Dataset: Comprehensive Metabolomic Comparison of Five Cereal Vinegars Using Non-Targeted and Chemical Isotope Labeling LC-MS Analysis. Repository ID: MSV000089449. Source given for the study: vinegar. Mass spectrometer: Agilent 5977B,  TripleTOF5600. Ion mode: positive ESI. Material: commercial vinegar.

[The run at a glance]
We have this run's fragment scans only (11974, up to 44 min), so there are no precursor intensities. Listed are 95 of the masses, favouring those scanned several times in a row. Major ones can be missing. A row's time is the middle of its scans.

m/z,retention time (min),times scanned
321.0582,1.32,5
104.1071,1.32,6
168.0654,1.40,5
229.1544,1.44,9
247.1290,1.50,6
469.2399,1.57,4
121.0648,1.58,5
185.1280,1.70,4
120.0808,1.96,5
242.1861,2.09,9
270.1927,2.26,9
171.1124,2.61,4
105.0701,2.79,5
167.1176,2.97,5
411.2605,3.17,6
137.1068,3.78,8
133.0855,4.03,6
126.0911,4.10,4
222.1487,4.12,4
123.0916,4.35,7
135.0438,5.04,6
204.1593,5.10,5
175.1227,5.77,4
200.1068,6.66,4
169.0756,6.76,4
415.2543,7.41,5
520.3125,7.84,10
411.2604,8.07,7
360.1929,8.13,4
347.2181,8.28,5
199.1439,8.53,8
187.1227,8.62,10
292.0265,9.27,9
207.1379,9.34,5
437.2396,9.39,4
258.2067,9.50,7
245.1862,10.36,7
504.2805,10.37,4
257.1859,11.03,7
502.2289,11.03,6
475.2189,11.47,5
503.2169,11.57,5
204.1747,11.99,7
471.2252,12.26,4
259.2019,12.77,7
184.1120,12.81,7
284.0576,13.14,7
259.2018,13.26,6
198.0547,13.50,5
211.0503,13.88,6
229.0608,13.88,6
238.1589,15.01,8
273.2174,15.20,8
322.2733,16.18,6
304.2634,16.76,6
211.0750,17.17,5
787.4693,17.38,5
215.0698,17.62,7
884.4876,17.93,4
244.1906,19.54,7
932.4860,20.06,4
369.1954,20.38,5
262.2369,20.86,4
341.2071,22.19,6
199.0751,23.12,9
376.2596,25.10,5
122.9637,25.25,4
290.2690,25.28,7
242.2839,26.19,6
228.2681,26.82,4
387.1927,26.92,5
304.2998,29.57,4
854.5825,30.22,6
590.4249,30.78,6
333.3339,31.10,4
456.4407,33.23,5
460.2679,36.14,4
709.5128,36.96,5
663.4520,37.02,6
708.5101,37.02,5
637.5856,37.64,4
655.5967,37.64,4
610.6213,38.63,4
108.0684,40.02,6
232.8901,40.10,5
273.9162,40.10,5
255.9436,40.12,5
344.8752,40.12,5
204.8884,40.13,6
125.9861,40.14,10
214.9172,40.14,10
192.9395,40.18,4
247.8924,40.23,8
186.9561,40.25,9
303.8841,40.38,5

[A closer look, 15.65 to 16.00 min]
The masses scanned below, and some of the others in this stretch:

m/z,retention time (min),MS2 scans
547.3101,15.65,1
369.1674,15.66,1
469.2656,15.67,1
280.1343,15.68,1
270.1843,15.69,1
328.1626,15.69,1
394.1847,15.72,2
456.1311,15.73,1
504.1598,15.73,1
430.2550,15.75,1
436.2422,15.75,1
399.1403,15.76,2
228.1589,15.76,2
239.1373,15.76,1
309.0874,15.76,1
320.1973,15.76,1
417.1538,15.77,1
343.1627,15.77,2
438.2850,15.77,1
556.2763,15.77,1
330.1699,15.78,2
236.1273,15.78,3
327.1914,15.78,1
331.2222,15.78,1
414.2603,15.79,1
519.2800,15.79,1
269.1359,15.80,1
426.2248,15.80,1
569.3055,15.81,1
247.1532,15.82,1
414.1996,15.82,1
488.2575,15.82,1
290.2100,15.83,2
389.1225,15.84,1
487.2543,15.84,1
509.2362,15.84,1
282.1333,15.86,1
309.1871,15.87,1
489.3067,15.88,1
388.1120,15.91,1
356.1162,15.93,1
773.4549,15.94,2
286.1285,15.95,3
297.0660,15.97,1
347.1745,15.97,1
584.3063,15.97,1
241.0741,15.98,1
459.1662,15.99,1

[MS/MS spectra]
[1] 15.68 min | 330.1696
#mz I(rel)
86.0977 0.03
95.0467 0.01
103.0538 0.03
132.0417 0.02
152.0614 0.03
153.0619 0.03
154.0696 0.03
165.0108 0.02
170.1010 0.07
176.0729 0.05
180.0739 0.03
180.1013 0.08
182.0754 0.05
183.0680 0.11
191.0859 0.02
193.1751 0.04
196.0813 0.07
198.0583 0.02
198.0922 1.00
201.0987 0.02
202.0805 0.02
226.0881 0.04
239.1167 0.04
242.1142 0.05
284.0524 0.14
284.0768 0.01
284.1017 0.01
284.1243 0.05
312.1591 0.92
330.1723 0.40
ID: Ion C19H24NO4+, likely [M+H]+ of C19H23NO4; structure open. Confidence 0.90.
Annotated peaks:
- 180.1013 C10H14NO2+ (loss of C9H10O2)
- 183.0680 C12H9NO+•
- 198.0922 C13H12NO+ (loss of C6H12O3)
- 226.0881 C14H12NO2+ (loss of C5H12O2)
- 312.1591 C19H22NO3+ (loss of H2O)
- 330.1723 C19H24NO4+ (precursor)

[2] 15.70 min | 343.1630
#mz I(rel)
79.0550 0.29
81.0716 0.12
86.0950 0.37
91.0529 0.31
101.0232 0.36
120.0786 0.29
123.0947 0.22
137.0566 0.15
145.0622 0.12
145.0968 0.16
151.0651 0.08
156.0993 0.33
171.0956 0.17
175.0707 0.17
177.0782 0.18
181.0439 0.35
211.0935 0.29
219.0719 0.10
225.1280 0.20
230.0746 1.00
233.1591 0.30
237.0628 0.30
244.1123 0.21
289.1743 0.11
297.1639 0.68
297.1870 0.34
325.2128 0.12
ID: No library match. No confident formula. By mass alone: 145.0968 C6H13N2O2+, 101.0232 C4H5O3+, 79.0550 C6H7+.

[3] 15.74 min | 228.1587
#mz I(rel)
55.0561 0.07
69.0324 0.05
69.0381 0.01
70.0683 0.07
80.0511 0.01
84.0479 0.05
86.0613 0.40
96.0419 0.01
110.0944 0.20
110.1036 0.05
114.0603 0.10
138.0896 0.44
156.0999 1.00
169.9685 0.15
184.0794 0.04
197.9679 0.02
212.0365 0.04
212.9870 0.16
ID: Ion C12H22NO3+, likely [M+H]+ of C12H21NO3; structure open. Some main peaks are unassigned, so the spectrum may be mixed.

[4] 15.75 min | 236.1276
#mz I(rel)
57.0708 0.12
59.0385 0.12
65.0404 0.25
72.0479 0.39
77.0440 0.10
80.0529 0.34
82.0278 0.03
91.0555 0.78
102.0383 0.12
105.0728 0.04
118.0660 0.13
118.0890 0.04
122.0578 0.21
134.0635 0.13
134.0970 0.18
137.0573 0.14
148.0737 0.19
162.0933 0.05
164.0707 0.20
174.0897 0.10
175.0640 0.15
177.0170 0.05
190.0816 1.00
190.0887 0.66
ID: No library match. No confident formula. By mass alone: 134.0970 C9H12N+, 118.0660 C8H8N+, 91.0555 C7H7+, 57.0708 C4H9+. Often a marker: 91.0555 (benzyl or tropylium); isomers are possible.

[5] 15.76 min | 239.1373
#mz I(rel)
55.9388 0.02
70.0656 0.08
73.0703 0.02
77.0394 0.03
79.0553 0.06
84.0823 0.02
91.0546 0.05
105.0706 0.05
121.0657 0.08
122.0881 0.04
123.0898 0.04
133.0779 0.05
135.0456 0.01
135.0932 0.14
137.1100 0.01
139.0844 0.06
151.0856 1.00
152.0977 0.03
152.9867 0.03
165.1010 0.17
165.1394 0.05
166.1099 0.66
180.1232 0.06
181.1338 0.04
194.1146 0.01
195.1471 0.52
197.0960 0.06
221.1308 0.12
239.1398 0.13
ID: Ion formula probably C12H19N2O3+. This spectrum alone may not be enough to confirm it.

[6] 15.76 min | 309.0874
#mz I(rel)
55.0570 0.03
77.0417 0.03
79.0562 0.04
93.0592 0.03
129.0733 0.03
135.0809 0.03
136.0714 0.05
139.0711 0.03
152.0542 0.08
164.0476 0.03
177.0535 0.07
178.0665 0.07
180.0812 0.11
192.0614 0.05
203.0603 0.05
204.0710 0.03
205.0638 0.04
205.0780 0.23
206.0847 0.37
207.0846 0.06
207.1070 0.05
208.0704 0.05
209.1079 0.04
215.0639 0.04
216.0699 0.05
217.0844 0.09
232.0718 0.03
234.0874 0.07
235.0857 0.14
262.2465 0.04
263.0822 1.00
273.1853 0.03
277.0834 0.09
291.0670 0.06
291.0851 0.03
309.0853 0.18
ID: Ion formula probably C17H14ClN4+. This spectrum alone may not be enough to confirm it.

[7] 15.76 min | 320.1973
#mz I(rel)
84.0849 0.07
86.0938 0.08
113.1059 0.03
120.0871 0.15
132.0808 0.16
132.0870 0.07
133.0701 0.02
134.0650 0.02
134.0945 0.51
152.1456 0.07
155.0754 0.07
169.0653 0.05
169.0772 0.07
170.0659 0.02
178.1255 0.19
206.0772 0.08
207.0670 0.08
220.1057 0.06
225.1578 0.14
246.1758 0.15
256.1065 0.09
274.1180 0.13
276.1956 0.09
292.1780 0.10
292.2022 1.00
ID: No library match. Tentative formulas, best first: C15H31NO4P+ 0.32. Neutral losses: CO to 292.2022. By mass alone: 132.0808 C9H10N+.

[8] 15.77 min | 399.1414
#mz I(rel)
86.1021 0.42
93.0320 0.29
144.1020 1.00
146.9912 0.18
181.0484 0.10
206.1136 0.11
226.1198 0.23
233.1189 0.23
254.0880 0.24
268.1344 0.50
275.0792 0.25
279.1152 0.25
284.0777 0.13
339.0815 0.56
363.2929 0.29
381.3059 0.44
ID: Ion formula probably C22H23O7+. This ion alone may not settle the call.

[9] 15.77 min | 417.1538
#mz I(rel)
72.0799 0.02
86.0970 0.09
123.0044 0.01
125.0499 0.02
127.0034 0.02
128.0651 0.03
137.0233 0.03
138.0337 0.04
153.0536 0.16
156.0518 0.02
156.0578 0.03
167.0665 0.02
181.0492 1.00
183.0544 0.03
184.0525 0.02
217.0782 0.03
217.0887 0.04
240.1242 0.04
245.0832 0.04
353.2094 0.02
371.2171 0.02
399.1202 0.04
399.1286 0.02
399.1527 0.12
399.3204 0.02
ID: Ion C22H25O8+, likely [M+H]+ of C22H24O8; structure open. Confidence 0.83.
Annotated peaks:
- 181.0492 C9H9O4+

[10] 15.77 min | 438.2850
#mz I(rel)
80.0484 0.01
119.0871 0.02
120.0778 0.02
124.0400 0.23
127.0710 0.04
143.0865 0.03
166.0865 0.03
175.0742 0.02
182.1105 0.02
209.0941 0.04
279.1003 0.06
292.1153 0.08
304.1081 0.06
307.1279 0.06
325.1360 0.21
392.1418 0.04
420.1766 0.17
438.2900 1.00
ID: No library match. No confident formula. By mass alone: 143.0865 C11H11+, 124.0400 C6H6NO2+.

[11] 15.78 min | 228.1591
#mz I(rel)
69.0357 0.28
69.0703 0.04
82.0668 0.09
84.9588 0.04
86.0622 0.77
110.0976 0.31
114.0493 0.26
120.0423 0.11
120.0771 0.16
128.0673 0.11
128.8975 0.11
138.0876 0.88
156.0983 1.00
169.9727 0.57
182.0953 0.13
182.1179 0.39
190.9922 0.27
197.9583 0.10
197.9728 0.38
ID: Composition C12H22NO3+; not identified further. Some main peaks are unassigned, so the spectrum may be mixed.

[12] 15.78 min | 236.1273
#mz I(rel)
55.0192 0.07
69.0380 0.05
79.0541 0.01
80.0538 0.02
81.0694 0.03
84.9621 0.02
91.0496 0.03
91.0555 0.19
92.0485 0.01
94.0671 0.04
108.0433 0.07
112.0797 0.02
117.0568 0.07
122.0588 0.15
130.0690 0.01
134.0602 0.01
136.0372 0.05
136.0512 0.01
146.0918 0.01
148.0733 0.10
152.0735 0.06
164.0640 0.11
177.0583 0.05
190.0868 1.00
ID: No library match. Tentative formulas, best first: C13H18NO3+ 0.24. Neutral losses: C2H6O to 190.0868.

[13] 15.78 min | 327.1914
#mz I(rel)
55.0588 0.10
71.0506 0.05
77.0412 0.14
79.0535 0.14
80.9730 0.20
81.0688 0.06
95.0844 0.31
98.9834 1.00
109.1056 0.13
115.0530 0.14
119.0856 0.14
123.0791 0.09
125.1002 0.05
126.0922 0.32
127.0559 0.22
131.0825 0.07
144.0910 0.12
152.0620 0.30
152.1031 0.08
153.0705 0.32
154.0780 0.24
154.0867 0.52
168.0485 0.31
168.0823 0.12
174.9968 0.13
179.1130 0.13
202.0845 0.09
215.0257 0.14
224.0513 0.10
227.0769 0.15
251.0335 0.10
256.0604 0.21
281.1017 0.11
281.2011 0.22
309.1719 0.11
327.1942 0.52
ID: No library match. No confident formula. By mass alone: 126.0922 C7H12NO+, 119.0856 C9H11+.

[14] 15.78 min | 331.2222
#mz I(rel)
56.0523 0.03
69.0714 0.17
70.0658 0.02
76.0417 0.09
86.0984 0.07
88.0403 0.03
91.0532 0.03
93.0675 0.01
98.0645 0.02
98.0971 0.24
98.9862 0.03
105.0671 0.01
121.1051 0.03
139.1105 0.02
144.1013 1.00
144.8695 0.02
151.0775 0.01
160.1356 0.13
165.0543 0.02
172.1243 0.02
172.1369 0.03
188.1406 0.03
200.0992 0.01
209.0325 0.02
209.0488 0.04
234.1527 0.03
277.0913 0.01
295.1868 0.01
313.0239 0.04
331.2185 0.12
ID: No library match. Tentative formulas, best first: C16H31N2O5+ 0.09. By mass alone: 98.0971 C6H12N+.

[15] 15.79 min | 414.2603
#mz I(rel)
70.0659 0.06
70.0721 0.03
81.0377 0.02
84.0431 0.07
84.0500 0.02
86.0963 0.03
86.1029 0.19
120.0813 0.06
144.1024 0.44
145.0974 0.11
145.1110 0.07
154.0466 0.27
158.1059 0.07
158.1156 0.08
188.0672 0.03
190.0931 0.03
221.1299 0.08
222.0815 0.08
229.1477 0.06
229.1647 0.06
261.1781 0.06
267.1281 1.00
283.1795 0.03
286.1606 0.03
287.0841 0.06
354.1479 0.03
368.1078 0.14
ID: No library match. No confident formula. By mass alone: 120.0813 C8H10N+, 70.0659 C4H8N+.

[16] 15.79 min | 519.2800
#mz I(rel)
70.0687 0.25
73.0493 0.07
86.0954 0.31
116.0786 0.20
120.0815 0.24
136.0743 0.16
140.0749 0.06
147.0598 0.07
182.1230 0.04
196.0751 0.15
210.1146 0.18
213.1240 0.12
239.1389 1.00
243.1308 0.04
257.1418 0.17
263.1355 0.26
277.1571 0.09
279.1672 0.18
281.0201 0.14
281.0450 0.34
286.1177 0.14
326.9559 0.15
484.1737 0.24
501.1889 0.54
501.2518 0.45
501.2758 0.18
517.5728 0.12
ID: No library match. No confident formula. By mass alone: 120.0815 C8H10N+, 86.0954 C5H12N+. Often a marker: 120.0815 (phenylalanine immonium), 86.0954 (leucine or isoleucine immonium); isomers are possible.

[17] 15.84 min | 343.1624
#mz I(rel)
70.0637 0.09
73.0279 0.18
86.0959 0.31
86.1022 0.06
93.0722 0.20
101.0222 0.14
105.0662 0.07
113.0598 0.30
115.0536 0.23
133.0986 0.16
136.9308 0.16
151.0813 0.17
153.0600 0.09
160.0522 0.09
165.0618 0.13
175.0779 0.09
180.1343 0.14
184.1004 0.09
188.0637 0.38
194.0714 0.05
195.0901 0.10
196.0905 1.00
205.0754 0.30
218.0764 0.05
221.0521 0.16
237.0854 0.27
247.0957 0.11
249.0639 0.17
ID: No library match. No confident formula. By mass alone: 86.0959 C5H12N+, 73.0279 C3H5O2+. Often a marker: 86.0959 (leucine or isoleucine immonium); isomers are possible.

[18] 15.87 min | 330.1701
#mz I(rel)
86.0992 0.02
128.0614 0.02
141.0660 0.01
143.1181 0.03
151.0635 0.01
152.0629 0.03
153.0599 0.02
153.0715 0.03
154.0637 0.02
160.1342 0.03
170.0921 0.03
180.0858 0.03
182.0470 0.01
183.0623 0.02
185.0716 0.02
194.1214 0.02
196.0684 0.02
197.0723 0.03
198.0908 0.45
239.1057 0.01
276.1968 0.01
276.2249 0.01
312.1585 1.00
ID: Ion C19H24NO4+, likely [M+H]+ of C19H23NO4; structure open. Confidence 0.92.
Annotated peaks:
- 198.0908 C13H12NO+ (loss of C6H12O3)
- 312.1585 C19H22NO3+ (loss of H2O)

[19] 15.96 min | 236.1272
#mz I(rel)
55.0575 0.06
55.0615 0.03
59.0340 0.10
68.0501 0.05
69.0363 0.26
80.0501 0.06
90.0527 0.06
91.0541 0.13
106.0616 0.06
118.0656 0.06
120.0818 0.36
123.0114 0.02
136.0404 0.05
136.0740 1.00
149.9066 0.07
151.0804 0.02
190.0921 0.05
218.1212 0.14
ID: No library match. No confident formula. By mass alone: 118.0656 C8H8N+, 91.0541 C7H7+, 80.0501 C5H6N+.

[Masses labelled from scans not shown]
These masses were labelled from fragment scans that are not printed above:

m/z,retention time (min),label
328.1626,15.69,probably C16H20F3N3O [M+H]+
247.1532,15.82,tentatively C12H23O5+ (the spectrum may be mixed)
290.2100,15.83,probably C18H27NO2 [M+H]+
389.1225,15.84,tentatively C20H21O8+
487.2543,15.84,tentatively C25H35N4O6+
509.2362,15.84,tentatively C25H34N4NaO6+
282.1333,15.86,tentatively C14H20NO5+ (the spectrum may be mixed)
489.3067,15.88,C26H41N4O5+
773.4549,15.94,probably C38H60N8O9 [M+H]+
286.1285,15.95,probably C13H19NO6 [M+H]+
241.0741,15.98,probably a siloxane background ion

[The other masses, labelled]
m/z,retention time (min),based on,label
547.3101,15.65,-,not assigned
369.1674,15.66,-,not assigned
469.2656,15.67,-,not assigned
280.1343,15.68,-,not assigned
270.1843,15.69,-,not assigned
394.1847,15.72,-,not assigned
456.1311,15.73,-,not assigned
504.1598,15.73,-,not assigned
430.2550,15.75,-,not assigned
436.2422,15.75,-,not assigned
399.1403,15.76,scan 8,tentatively C22H23O7+
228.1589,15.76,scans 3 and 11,probably C12H21NO3 [M+H]+ (the spectrum may be mixed)
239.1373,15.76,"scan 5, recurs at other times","tentatively C12H19N2O3+ (perhaps background, or a peak's tail)"
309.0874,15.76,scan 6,tentatively C17H14ClN4+
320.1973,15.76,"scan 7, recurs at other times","not assigned (perhaps background, or a peak's tail)"
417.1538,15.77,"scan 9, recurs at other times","probably C22H24O8 [M+H]+ (perhaps background, or a peak's tail)"
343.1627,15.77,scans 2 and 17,not assigned
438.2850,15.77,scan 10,not assigned
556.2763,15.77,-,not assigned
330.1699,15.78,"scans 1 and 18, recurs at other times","probably C19H23NO4 [M+H]+ (perhaps background, or a peak's tail)"
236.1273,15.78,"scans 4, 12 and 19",not assigned
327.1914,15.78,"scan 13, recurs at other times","not assigned (perhaps background, or a peak's tail)"
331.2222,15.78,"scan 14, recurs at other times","not assigned (perhaps background, or a peak's tail)"
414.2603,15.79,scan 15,not assigned
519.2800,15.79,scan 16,not assigned
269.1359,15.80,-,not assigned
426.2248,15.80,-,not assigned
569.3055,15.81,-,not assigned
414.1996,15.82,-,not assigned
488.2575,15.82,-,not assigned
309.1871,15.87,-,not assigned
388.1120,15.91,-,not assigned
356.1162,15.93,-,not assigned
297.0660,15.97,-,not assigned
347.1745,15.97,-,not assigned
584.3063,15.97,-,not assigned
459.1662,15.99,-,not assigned